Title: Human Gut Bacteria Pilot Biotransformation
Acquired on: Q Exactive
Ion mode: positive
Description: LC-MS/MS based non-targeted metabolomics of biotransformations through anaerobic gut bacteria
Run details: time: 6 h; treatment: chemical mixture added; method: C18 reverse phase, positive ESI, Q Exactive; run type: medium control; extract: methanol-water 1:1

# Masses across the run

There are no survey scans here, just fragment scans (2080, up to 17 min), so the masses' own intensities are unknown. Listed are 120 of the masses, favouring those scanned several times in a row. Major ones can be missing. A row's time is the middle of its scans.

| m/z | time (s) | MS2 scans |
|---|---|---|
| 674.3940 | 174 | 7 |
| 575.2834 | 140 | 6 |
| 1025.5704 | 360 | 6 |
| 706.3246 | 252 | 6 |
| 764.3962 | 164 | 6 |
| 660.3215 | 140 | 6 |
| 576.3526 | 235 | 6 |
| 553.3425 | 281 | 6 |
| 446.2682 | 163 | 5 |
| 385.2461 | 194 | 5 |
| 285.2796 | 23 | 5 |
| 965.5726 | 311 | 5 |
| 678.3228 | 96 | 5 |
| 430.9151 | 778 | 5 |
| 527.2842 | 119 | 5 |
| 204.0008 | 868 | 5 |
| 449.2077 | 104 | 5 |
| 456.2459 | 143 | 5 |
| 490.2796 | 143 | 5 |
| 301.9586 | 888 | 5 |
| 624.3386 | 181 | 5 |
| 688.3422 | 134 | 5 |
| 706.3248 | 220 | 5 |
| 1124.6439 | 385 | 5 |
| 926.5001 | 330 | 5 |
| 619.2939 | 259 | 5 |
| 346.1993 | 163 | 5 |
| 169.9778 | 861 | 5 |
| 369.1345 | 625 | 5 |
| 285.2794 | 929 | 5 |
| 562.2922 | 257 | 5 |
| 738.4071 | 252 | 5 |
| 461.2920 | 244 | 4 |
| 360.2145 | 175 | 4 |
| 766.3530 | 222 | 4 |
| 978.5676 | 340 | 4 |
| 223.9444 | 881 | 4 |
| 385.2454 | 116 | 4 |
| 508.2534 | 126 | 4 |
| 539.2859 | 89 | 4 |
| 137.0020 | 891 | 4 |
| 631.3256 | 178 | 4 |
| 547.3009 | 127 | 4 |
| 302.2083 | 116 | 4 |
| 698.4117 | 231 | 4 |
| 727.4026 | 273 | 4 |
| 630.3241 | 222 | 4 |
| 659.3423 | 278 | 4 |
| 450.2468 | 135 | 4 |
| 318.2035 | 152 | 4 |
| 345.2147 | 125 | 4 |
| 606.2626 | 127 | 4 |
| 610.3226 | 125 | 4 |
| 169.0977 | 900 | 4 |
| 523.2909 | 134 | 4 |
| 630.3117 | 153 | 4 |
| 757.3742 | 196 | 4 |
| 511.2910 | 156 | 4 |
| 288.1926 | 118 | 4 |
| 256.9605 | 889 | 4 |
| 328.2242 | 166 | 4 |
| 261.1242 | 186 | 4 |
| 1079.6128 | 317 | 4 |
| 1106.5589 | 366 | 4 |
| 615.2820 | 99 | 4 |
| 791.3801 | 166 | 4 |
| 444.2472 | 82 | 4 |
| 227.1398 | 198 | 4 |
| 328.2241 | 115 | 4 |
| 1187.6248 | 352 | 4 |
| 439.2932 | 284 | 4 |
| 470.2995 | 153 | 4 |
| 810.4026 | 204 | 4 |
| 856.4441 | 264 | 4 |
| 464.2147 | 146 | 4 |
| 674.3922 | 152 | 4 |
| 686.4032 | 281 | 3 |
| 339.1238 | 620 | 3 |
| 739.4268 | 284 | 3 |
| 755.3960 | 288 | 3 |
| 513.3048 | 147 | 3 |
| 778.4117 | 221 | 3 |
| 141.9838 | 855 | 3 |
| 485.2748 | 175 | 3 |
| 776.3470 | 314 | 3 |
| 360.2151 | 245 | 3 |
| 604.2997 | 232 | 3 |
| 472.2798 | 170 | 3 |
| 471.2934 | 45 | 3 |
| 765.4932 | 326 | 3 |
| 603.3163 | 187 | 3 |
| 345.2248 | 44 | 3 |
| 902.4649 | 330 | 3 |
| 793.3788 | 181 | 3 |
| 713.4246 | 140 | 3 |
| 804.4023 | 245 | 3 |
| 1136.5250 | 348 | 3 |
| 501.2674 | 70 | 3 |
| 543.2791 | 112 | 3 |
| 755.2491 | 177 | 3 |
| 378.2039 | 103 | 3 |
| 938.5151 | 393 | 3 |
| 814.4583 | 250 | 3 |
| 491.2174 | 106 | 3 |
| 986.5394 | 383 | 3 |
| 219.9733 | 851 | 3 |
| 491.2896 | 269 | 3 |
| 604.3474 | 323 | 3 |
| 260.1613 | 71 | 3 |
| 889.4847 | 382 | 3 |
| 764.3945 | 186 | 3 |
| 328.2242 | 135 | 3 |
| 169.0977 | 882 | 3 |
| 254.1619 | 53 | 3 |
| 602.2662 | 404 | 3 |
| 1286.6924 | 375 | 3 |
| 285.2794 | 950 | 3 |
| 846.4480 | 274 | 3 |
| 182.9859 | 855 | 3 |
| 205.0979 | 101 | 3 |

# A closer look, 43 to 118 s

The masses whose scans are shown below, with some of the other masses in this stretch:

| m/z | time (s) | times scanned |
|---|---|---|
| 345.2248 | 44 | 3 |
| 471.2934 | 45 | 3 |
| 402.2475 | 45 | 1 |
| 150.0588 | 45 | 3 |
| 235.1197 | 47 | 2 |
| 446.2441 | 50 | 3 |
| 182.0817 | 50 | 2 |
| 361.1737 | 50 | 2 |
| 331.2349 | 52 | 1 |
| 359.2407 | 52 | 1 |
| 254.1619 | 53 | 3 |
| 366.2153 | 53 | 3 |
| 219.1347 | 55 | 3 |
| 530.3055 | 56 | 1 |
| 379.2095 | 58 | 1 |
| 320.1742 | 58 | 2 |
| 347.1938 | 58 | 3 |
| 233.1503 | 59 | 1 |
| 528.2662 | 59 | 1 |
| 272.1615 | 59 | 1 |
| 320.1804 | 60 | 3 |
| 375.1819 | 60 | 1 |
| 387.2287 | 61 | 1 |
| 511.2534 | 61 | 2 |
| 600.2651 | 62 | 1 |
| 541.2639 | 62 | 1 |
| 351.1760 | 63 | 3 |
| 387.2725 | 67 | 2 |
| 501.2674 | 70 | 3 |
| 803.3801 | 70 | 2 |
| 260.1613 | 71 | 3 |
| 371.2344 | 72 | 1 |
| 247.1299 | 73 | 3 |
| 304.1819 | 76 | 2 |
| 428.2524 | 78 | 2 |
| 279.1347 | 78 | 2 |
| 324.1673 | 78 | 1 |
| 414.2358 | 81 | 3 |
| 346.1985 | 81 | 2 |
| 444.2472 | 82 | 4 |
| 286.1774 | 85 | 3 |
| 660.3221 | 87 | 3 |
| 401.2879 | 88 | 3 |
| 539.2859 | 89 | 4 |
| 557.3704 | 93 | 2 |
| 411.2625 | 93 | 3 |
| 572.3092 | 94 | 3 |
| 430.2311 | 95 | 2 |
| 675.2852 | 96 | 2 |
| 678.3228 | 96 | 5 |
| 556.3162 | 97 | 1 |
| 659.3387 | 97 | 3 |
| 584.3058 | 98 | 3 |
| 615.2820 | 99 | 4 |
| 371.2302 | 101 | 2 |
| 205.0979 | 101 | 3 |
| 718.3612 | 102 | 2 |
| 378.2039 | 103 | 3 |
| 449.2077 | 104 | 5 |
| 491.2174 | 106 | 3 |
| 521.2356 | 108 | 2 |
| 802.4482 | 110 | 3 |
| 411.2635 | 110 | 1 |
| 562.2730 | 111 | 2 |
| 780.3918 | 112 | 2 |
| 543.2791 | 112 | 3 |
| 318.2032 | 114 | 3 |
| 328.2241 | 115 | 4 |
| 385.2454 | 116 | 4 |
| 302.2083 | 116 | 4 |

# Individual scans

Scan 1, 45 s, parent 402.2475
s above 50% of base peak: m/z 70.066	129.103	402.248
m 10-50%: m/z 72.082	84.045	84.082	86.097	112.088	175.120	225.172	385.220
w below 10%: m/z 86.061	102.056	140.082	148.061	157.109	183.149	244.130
Ion C16H32N7O5+, likely [M+H]+ of C16H31N7O5; structure open. Confidence 0.89. Class: Polypeptides. This scan alone may not settle the call.
Peak assignments:
- 70.066 C4H8N+
- 72.082 C4H10N+
- 84.045 C4H6NO+
- 84.082 C5H10N+
- 86.061 C4H8NO+
- 86.097 C5H12N+
- 102.056 C4H8NO2+
- 112.088 C5H10N3+
- 129.103 C6H13N2O+
- 140.082 C6H10N3O+
- 148.061 C5H10NO4+
- 157.109 C6H13N4O+
- 175.120 C6H15N4O2+
- 183.149 C10H19N2O+
- 225.172 C11H21N4O+
- 244.130 C10H18N3O4+
- 385.220 C16H29N6O5+ (NH3 lost)
- 402.248 C16H32N7O5+ precursor

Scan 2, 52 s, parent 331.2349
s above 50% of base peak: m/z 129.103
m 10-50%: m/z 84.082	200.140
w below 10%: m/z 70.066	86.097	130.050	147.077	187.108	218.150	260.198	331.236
Tentatively Lys-Ala-Leu, CC(C)CC(NC(=O)C(C)NC(=O)C(N)CCCCN)C(=O)O or a related isomer (C15H30N4O4, [M+H]+). Confidence 0.52. Class: Polypeptides.
Peak assignments:
- 70.066 C4H8N+
- 84.082 C5H10N+
- 86.097 C5H12N+
- 129.103 C6H13N2O+
- 130.050 C5H8NO3+
- 147.077 C5H11N2O3+
- 187.108 C8H15N2O3+
- 200.140 C9H18N3O2+
- 218.150 C9H20N3O3+
- 331.236 C15H31N4O4+ precursor

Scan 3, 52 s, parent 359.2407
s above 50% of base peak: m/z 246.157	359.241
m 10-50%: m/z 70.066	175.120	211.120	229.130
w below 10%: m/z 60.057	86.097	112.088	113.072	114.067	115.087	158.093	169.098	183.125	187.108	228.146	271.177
Tentatively alanylisoleucylarginine, CCC(C)C(NC(=O)C(C)N)C(=O)NC(CCCN=C(N)N)C(=O)O or a related isomer (C15H30N6O4, [M+H]+). Confidence 0.51.
Peak assignments:
- 70.066 C4H8N+
- 86.097 C5H12N+
- 112.088 C5H10N3+
- 113.072 C5H9N2O+
- 114.067 C4H8N3O+
- 115.087 C5H11N2O+
- 158.093 C6H12N3O2+
- 169.098 C8H13N2O2+
- 175.120 C6H15N4O2+
- 183.125 C8H15N4O+
- 187.108 C8H15N2O3+
- 211.120 C9H15N4O2+
- 228.146 C9H18N5O2+
- 229.130 C9H17N4O3+
- 246.157 C9H20N5O3+
- 271.177 C12H23N4O3+ (C3H8N2O lost)
- 359.241 C15H31N6O4+ precursor

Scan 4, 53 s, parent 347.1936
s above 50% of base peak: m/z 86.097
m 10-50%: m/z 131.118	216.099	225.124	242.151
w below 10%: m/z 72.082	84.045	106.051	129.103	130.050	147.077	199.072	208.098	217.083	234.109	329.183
Tentatively Ile-Gln-Ser, CCC(C)C(N)C(=O)NC(CCC(N)=O)C(=O)NC(CO)C(=O)O or a related isomer (C14H26N4O6, [M+H]+). Confidence 0.51. Class: Polypeptides.
Possible structures for C14H26N4O6 [M+H]+ (probability):
- Ile-Gln-Ser, CCC(C)C(N)C(=O)NC(CCC(N)=O)C(=O)NC(CO)C(=O)O (20%)
- Leu-Gln-Ser, CC(C)CC(N)C(=O)NC(CCC(N)=O)C(=O)NC(CO)C(=O)O (12%)
- none of these (68%)
Peak assignments:
- 72.082 C4H10N+
- 86.097 C5H12N+
- 106.051 C3H8NO3+
- 130.050 C5H8NO3+
- 131.118 C6H15N2O+
- 147.077 C5H11N2O3+
- 199.072 C8H11N2O4+
- 208.098 C11H14NO3+
- 216.099 C8H14N3O4+
- 217.083 C8H13N2O5+
- 225.124 C11H17N2O3+
- 234.109 C8H16N3O5+
- 242.151 C11H20N3O3+

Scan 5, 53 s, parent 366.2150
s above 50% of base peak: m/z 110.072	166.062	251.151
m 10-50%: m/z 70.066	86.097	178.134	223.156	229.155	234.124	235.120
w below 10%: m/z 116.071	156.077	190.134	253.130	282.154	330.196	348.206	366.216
Tentatively CC(C)CC(N)C(=O)NC(Cc1cnc[nH]1)C(=O)N1CCCC1C(=O)O or a related isomer (C17H27N5O4, [M+H]+). Confidence 0.53.
Possible structures for C17H27N5O4 [M+H]+ (probability):
- CC(C)CC(N)C(=O)NC(Cc1cnc[nH]1)C(=O)N1CCCC1C(=O)O (39%)
- CCC(C)C(N)C(=O)NC(Cc1cnc[nH]1)C(=O)N1CCCC1C(=O)O (17%)
- none of these (44%)
Peak assignments:
- 70.066 C4H8N+
- 86.097 C5H12N+
- 110.072 C5H8N3+
- 116.071 C5H10NO2+
- 156.077 C6H10N3O2+
- 166.062 C7H8N3O2+
- 178.134 C10H16N3+
- 190.134 C11H16N3+
- 223.156 C11H19N4O+
- 229.155 C11H21N2O3+
- 234.124 C12H16N3O2+
- 235.120 C11H15N4O2+
- 251.151 C12H19N4O2+
- 253.130 C11H17N4O3+
- 348.206 C17H26N5O3+ (H2O lost)
- 366.216 C17H28N5O4+ precursor

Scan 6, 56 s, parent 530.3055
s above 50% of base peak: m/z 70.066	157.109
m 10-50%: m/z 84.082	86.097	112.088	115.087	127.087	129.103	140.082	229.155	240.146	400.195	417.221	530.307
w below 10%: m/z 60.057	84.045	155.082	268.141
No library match. Candidate ion formulas, none certain: C20H44N5O11+ 0.43. By mass alone: 157.109 C6H13N4O+, 155.082 C7H11N2O2+, 140.082 C6H10N3O+, 129.103 C6H13N2O+, 127.087 C6H11N2O+, 115.087 C5H11N2O+, 112.088 C5H10N3+, 86.097 C5H12N+, 84.082 C5H10N+, 84.045 C4H6NO+.

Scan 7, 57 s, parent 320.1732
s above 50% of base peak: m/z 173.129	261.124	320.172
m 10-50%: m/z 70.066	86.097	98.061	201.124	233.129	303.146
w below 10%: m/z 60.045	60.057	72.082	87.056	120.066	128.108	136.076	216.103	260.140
[M+H]+ of C15H21N5O3; probably N=C(N)NCCCC1NC(=O)C(Cc2ccc(O)cc2)NC1=O or a near isomer. Confidence 0.71.
Peak assignments:
- 60.045 C2H6NO+
- 70.066 C4H8N+
- 72.082 C4H10N+
- 86.097 C5H12N+
- 87.056 C3H7N2O+
- 98.061 C5H8NO+
- 120.066 C4H10NO3+
- 128.108 C7H14NO+
- 136.076 C8H10NO+
- 173.129 C8H17N2O2+
- 201.124 C9H17N2O3+
- 216.103 C13H14NO2+
- 233.129 C13H17N2O2+ (C2H5N3O lost)
- 260.140 C14H18N3O2+ (CH4N2O lost)
- 261.124 C14H17N2O3+ (CH5N3 lost)
- 303.146 C15H19N4O3+ (NH3 lost)
- 320.172 C15H22N5O3+ precursor

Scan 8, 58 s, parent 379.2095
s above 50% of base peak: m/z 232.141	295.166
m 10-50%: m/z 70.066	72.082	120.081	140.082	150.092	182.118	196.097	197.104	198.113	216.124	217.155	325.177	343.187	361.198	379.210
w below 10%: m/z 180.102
Tentatively Arg-Gly-Phe, NC(N)=NCCCC(N)C(=O)NCC(=O)NC(Cc1ccccc1)C(=O)O or a related isomer (C17H26N6O4, [M+H]+). Confidence 0.57. Class: Polypeptides. This scan alone may not settle the call.
Peak assignments:
- 70.066 C4H8N+
- 72.082 C4H10N+
- 120.081 C8H10N+
- 140.082 C6H10N3O+
- 150.092 C9H12NO+
- 180.102 C10H14NO2+
- 182.118 C10H16NO2+
- 196.097 C10H14NO3+
- 197.104 C8H13N4O2+
- 198.113 C10H16NO3+
- 216.124 C10H18NO4+
- 217.155 C10H21N2O3+
- 232.141 C8H18N5O3+
- 295.166 C15H23N2O4+ (C2H4N4 lost)
- 325.177 C14H23N5O4+•
- 379.210 C17H27N6O4+ precursor

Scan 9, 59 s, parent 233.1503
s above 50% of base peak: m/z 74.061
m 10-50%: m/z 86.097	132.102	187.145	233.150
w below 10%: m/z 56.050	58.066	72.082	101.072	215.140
Ion C10H21N2O4+, likely [M+H]+ of C10H20N2O4; structure open. Confidence 0.99. Class: Carboxylic acids and derivatives.
Peak assignments:
- 56.050 C3H6N+
- 74.061 C3H8NO+
- 86.097 C5H12N+
- 132.102 C6H14NO2+
- 187.145 C9H19N2O2+ (CH2O2 lost)
- 215.140 C10H19N2O3+ (H2O lost)
- 233.150 C10H21N2O4+ precursor

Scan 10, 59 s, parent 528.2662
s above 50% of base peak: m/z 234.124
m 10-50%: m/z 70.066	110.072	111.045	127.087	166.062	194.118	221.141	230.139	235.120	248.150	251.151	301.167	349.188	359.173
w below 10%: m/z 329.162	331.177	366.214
Ion C23H38N5O9+, likely [M+H]+ of C23H37N5O9; structure open. Confidence 0.79.
Possible structures for C23H37N5O9 [M+H]+ (probability):
- CC(C)CC(NCC(=O)C(O)C(O)C(O)CO)C(=O)NC(Cc1cnc[nH]1)C(=O)N1CCCC1C(=O)O (in silico) (17%)
- CCC(C)C(NCC(=O)C(O)C(O)C(O)CO)C(=O)NC(Cc1cnc[nH]1)C(=O)N1CCCC1C(=O)O (in silico) (3%)
- none of these (80%)
Peak assignments:
- 70.066 C4H8N+
- 110.072 C5H8N3+
- 111.045 C6H7O2+
- 127.087 C6H11N2O+
- 166.062 C7H8N3O2+
- 194.118 C11H16NO2+
- 221.141 C11H17N4O+
- 230.139 C11H20NO4+
- 234.124 C12H16N3O2+
- 248.150 C11H22NO5+
- 329.162 C16H25O7+
- 359.173 C17H27O8+

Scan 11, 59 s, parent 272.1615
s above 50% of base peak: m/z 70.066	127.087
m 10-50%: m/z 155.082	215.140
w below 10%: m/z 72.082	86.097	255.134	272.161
Tentatively Gly-Pro-Val, CC(C)C(NC(=O)C1CCCN1C(=O)CN)C(=O)O or a related isomer (C12H21N3O4, [M+H]+). Confidence 0.58. Class: Polypeptides.
Peak assignments:
- 70.066 C4H8N+
- 72.082 C4H10N+
- 86.097 C5H12N+
- 127.087 C6H11N2O+
- 155.082 C7H11N2O2+
- 215.140 C10H19N2O3+ (C2H3NO lost)
- 272.161 C12H22N3O4+ precursor

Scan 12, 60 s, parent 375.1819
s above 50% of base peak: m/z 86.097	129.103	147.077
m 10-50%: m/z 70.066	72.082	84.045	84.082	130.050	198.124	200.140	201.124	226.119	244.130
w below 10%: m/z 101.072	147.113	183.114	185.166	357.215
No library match. No confident formula. By mass alone: 147.113 C6H15N2O2+, 147.077 C5H11N2O3+, 130.050 C5H8NO3+, 129.103 C6H13N2O+, 101.072 C4H9N2O+, 86.097 C5H12N+, 84.082 C5H10N+, 84.045 C4H6NO+, 72.082 C4H10N+, 70.066 C4H8N+. Commonly read as 86.097 (leucine or isoleucine immonium), 84.082 (lysine or pipecolate immonium), 70.066 (proline immonium), though other structures fit.

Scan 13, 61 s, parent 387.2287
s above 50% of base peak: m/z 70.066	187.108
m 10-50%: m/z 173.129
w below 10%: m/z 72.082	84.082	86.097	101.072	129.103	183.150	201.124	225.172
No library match. Candidate ion formulas, none certain: C22H31N2O4+ 0.61. The first would be C22H30N2O4 as [M+H]+. If C22H31N2O4+: fragments: 187.108 C8H15N2O3+, 173.129 C8H17N2O2+, 129.103 C6H13N2O+, 86.097 C5H12N+, 72.082 C4H10N+, 70.066 C4H8N+.

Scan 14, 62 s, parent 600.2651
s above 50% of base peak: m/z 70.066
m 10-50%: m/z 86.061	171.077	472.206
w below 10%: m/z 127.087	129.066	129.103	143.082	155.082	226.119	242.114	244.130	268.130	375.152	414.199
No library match. Candidate ion formulas, none certain: C23H42N3O15+ 0.08. By mass alone: 171.077 C7H11N2O3+, 155.082 C7H11N2O2+, 143.082 C6H11N2O2+, 127.087 C6H11N2O+, 86.061 C4H8NO+, 70.066 C4H8N+. Commonly read as 70.066 (proline immonium), though other structures fit.

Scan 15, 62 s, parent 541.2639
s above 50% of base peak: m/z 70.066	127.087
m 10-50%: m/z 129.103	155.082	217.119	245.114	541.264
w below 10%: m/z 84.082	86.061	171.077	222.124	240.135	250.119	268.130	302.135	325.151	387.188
Tentative composition C23H37N6O9+. Confidence 0.54.
Peak assignments:
- 70.066 C4H8N+
- 84.082 C5H10N+
- 86.061 C4H8NO+
- 127.087 C6H11N2O+
- 129.103 C6H13N2O+
- 155.082 C7H11N2O2+
- 171.077 C7H11N2O3+
- 217.119 C9H17N2O4+
- 222.124 C11H16N3O2+
- 245.114 C10H17N2O5+
- 268.130 C12H18N3O4+
- 302.135 C12H20N3O6+
- 387.188 C16H27N4O7+
- 541.264 C23H37N6O9+ precursor

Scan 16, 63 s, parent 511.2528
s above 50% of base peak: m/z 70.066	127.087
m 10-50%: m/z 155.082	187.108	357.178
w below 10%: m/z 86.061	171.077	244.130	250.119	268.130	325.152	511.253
Tentatively CC(NC(=O)C1CCCN1C(=O)CNC(=O)C1CC(O)CN1C(=O)C1CCCN1C(=O)CN)C(=O)O or a related isomer (C22H34N6O8, [M+H]+). Confidence 0.65. Class: Polypeptides.
Peak assignments:
- 70.066 C4H8N+
- 86.061 C4H8NO+
- 127.087 C6H11N2O+
- 155.082 C7H11N2O2+
- 171.077 C7H11N2O3+
- 187.108 C8H15N2O3+
- 250.119 C12H16N3O3+
- 268.130 C12H18N3O4+
- 325.152 C14H21N4O5+
- 357.178 C15H25N4O6+
- 511.253 C22H35N6O8+ precursor

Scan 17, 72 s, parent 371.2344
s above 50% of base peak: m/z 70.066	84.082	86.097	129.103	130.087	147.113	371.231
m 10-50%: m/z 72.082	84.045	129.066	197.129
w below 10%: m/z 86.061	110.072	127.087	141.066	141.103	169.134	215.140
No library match. Candidate ion formulas, none certain: C22H31N2O3+ 0.78. The first would be C22H30N2O3 as [M+H]+. If C22H31N2O3+: assigned ions: 215.140 C10H19N2O3+, 197.129 C10H17N2O2+, 169.134 C9H17N2O+, 147.113 C6H15N2O2+, 141.103 C7H13N2O+, 141.066 C6H9N2O2+, 130.087 C6H12NO2+, 129.103 C6H13N2O+, 129.066 C5H9N2O2+, 127.087 C6H11N2O+, 86.097 C5H12N+, 86.061 C4H8NO+, 84.082 C5H10N+, 84.045 C4H6NO+, 72.082 C4H10N+, 70.066 C4H8N+.

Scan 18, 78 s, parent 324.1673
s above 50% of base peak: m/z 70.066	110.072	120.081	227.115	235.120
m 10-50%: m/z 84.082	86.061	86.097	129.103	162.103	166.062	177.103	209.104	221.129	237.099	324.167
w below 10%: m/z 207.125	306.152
[M+H]+ of C14H21N5O4; probably CC(NC(=O)C(Cc1cnc[nH]1)NC(=O)C1CCCN1)C(=O)O or a near isomer. Confidence 0.74.
Peak assignments:
- 70.066 C4H8N+
- 84.082 C5H10N+
- 86.061 C4H8NO+
- 86.097 C5H12N+
- 110.072 C5H8N3+
- 120.081 C8H10N+
- 129.103 C6H13N2O+
- 162.103 C9H12N3+
- 166.062 C7H8N3O2+
- 177.103 C10H13N2O+
- 207.125 C10H15N4O+
- 209.104 C9H13N4O2+
- 221.129 C12H17N2O2+
- 227.115 C9H15N4O3+ (C5H7NO lost)
- 235.120 C11H15N4O2+ (C3H7NO2 lost)
- 237.099 C10H13N4O3+ (C4H9NO lost)
- 324.167 C14H22N5O4+ precursor

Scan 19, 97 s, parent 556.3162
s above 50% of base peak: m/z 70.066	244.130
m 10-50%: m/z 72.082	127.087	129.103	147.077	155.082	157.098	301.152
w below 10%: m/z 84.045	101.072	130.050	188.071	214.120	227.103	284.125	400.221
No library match. No confident formula. By mass alone: 157.098 C7H13N2O2+, 155.082 C7H11N2O2+, 147.077 C5H11N2O3+, 130.050 C5H8NO3+, 129.103 C6H13N2O+, 127.087 C6H11N2O+, 101.072 C4H9N2O+.

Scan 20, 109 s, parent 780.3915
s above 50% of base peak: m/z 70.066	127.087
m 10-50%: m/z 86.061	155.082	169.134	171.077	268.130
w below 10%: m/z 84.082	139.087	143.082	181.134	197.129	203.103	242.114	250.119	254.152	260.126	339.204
Tentative composition C34H54N9O12+. Confidence 0.89. Class: Polypeptides.
Peak assignments:
- 70.066 C4H8N+
- 86.061 C4H8NO+
- 127.087 C6H11N2O+
- 143.082 C6H11N2O2+
- 155.082 C7H11N2O2+
- 169.134 C9H17N2O+
- 171.077 C7H11N2O3+
- 181.134 C10H17N2O+
- 197.129 C10H17N2O2+
- 203.103 C8H15N2O4+
- 250.119 C12H16N3O3+
- 268.130 C12H18N3O4+

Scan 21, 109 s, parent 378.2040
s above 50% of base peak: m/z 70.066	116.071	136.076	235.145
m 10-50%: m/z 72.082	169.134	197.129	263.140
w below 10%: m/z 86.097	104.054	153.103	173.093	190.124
Ion C19H28N3O5+, likely [M+H]+ of C19H27N3O5; structure open. Confidence 0.98. Class: Carboxylic acids and derivatives.
Possible structures for C19H27N3O5 [M+H]+ (probability):
- Val-Tyr-Pro, CC(C)C(N)C(=O)NC(Cc1ccc(O)cc1)C(=O)N1CCCC1C(=O)O (27%)
- Tyr-Val-Pro, CC(C)C(NC(=O)C(N)Cc1ccc(O)cc1)C(=O)N1CCCC1C(=O)O (20%)
- none of these (53%)
Peak assignments:
- 70.066 C4H8N+
- 72.082 C4H10N+
- 116.071 C5H10NO2+
- 136.076 C8H10NO+
- 169.134 C9H17N2O+
- 197.129 C10H17N2O2+
- 235.145 C13H19N2O2+
- 263.140 C14H19N2O3+

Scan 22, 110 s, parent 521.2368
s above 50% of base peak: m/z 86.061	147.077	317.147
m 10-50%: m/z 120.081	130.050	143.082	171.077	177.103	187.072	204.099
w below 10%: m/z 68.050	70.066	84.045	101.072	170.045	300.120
Ion C23H33N6O8+, likely [M+H]+ of C23H32N6O8; structure open. Confidence 0.86.
Possible structures for C23H32N6O8 [M+H]+ (probability):
- NCC(=O)NC(Cc1ccccc1)C(=O)N1CC(O)CC1C(=O)NCC(=O)NC(CCC(N)=O)C(=O)O (in silico) (21%)
- none of these (79%)
Peak assignments:
- 70.066 C4H8N+
- 84.045 C4H6NO+
- 86.061 C4H8NO+
- 101.072 C4H9N2O+
- 120.081 C8H10N+
- 130.050 C5H8NO3+
- 143.082 C6H11N2O2+
- 147.077 C5H11N2O3+
- 170.045 C7H8NO4+
- 171.077 C7H11N2O3+
- 177.103 C10H13N2O+
- 187.072 C7H11N2O4+
- 204.099 C7H14N3O4+
- 300.120 C12H18N3O6+
- 317.147 C12H21N4O6+

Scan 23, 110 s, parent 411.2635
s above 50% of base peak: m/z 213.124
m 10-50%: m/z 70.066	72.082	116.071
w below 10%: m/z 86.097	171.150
[M+H]+ of C20H34N4O5; probably CC(C)C(N)C(=O)NC(C(=O)N1CCCC1C(=O)N1CCCC1C(=O)O)C(C)C or a near isomer. Confidence 0.75. Class: Polypeptides.
Peak assignments:
- 70.066 C4H8N+
- 72.082 C4H10N+
- 86.097 C5H12N+
- 116.071 C5H10NO2+
- 171.150 C9H19N2O+
- 213.124 C10H17N2O3+

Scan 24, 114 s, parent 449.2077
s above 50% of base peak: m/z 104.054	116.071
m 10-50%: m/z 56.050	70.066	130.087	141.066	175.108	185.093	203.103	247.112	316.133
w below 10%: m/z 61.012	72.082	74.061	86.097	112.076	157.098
Tentatively CSCCC(NC(=O)C(NC(=O)C(N)C(C)O)C(C)O)C(=O)N1CCCC1C(=O)O or a related isomer (C18H32N4O7S, [M+H]+). Confidence 0.56. Class: Carboxylic acids and derivatives.
Peak assignments:
- 56.050 C3H6N+
- 61.012 C2H5S+
- 70.066 C4H8N+
- 74.061 C3H8NO+
- 86.097 C5H12N+
- 104.054 C4H10NS+
- 116.071 C5H10NO2+
- 130.087 C6H12NO2+
- 141.066 C6H9N2O2+
- 157.098 C7H13N2O2+
- 175.108 C7H15N2O3+
- 185.093 C8H13N2O3+
- 203.103 C8H15N2O4+
- 247.112 C10H19N2O3S+
- 316.133 C13H22N3O4S+

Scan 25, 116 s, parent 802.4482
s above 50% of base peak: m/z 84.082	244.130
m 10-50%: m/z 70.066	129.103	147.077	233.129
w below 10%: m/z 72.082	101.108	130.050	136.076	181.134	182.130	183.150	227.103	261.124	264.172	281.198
[M+H]+ of C38H59N9O10; probably CC(NC(=O)C(N)CCCCN)C(=O)NC(C(=O)N1CCCC1C(=O)NC(Cc1ccc(O)cc1)C(=O)N1CCCC1C(=O)NC(CCC(N)=O)C(=O)O)C(C)C or a near isomer. Confidence 0.71. Class: Carboxylic acids and derivatives.
Peak assignments:
- 70.066 C4H8N+
- 84.082 C5H10N+
- 129.103 C6H13N2O+
- 130.050 C5H8NO3+
- 136.076 C8H10NO+
- 147.077 C5H11N2O3+
- 181.134 C10H17N2O+
- 182.130 C9H16N3O+
- 183.150 C10H19N2O+
- 227.103 C10H15N2O4+
- 233.129 C13H17N2O2+
- 244.130 C10H18N3O4+
- 261.124 C14H17N2O3+

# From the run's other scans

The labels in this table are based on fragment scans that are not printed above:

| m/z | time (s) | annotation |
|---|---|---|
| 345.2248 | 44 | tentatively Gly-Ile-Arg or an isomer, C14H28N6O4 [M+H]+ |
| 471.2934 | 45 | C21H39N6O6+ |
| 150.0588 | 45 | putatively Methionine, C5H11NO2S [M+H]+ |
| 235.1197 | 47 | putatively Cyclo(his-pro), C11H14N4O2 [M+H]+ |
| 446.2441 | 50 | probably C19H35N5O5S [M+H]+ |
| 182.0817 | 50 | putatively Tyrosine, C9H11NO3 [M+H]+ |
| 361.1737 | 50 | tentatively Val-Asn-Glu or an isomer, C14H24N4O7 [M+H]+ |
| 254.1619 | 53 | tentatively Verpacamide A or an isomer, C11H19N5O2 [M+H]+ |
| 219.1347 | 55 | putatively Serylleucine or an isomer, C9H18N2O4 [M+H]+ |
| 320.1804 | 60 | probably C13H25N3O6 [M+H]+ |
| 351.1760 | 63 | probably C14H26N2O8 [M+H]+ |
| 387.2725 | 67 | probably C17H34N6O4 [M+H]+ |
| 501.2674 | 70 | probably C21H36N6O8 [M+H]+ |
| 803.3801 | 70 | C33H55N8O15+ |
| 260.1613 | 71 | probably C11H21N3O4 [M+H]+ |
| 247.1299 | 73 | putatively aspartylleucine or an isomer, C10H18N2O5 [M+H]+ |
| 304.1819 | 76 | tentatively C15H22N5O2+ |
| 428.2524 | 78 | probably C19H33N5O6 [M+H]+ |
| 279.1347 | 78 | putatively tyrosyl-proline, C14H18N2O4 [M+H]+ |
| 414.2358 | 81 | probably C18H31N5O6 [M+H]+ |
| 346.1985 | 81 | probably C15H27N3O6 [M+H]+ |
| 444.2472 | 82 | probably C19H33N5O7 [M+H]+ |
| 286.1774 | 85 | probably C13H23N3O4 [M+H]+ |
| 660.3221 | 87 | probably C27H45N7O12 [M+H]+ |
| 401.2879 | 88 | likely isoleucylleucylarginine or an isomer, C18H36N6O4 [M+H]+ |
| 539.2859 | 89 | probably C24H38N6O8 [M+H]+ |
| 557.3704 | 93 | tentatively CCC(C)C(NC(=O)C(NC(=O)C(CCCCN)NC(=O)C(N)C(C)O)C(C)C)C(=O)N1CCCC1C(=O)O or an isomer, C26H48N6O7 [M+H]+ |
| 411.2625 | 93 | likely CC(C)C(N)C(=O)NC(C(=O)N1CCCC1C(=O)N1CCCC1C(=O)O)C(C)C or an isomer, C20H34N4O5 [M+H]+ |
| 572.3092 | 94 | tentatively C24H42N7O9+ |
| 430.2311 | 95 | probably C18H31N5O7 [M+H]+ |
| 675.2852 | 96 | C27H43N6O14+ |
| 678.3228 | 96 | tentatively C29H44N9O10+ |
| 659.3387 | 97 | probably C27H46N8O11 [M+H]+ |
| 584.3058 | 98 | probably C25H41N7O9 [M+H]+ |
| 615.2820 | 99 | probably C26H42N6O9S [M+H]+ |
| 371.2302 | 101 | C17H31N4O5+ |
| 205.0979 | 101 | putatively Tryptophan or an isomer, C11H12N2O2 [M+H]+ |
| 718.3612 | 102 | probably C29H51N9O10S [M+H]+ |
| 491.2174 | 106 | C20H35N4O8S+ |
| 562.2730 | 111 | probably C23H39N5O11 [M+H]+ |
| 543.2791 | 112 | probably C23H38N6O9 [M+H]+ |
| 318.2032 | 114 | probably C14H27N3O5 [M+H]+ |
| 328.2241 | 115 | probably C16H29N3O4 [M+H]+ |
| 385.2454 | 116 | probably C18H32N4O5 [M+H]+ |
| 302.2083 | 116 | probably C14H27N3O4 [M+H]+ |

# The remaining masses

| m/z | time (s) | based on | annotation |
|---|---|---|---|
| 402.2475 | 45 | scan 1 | probably C16H31N7O5 [M+H]+ |
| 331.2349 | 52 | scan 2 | tentatively Lys-Ala-Leu or an isomer, C15H30N4O4 [M+H]+ |
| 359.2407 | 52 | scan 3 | tentatively alanylisoleucylarginine or an isomer, C15H30N6O4 [M+H]+ |
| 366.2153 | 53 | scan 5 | tentatively CC(C)CC(N)C(=O)NC(Cc1cnc[nH]1)C(=O)N1CCCC1C(=O)O or an isomer, C17H27N5O4 [M+H]+ |
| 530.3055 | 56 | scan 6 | unknown |
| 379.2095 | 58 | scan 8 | tentatively Arg-Gly-Phe or an isomer, C17H26N6O4 [M+H]+ |
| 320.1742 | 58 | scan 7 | likely N=C(N)NCCCC1NC(=O)C(Cc2ccc(O)cc2)NC1=O or an isomer, C15H21N5O3 [M+H]+ |
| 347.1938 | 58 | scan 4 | tentatively Ile-Gln-Ser or an isomer, C14H26N4O6 [M+H]+ |
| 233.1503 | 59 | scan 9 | probably C10H20N2O4 [M+H]+ |
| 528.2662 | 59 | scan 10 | probably C23H37N5O9 [M+H]+ |
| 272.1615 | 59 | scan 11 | tentatively Gly-Pro-Val or an isomer, C12H21N3O4 [M+H]+ |
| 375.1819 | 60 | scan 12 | unknown |
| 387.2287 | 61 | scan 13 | unknown |
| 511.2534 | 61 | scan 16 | tentatively CC(NC(=O)C1CCCN1C(=O)CNC(=O)C1CC(O)CN1C(=O)C1CCCN1C(=O)CN)C(=O)O or an isomer, C22H34N6O8 [M+H]+ |
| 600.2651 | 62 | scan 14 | unknown |
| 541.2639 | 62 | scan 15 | tentatively C23H37N6O9+ |
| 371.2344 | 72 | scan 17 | unknown |
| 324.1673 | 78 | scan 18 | likely CC(NC(=O)C(Cc1cnc[nH]1)NC(=O)C1CCCN1)C(=O)O or an isomer, C14H21N5O4 [M+H]+ |
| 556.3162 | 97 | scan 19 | unknown |
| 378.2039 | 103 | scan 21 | probably C19H27N3O5 [M+H]+ |
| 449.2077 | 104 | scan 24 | tentatively CSCCC(NC(=O)C(NC(=O)C(N)C(C)O)C(C)O)C(=O)N1CCCC1C(=O)O or an isomer, C18H32N4O7S [M+H]+ |
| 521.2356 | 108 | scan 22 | probably C23H32N6O8 [M+H]+ |
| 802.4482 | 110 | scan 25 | likely CC(NC(=O)C(N)CCCCN)C(=O)NC(C(=O)N1CCCC1C(=O)NC(Cc1ccc(O)cc1)C(=O)N1CCCC1C(=O)NC(CCC(N)=O)C(=O)O)C(C)C or an isomer, C38H59N9O10 [M+H]+ |
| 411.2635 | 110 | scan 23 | likely CC(C)C(N)C(=O)NC(C(=O)N1CCCC1C(=O)N1CCCC1C(=O)O)C(C)C or an isomer, C20H34N4O5 [M+H]+ |
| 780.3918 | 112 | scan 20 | tentatively C34H54N9O12+ |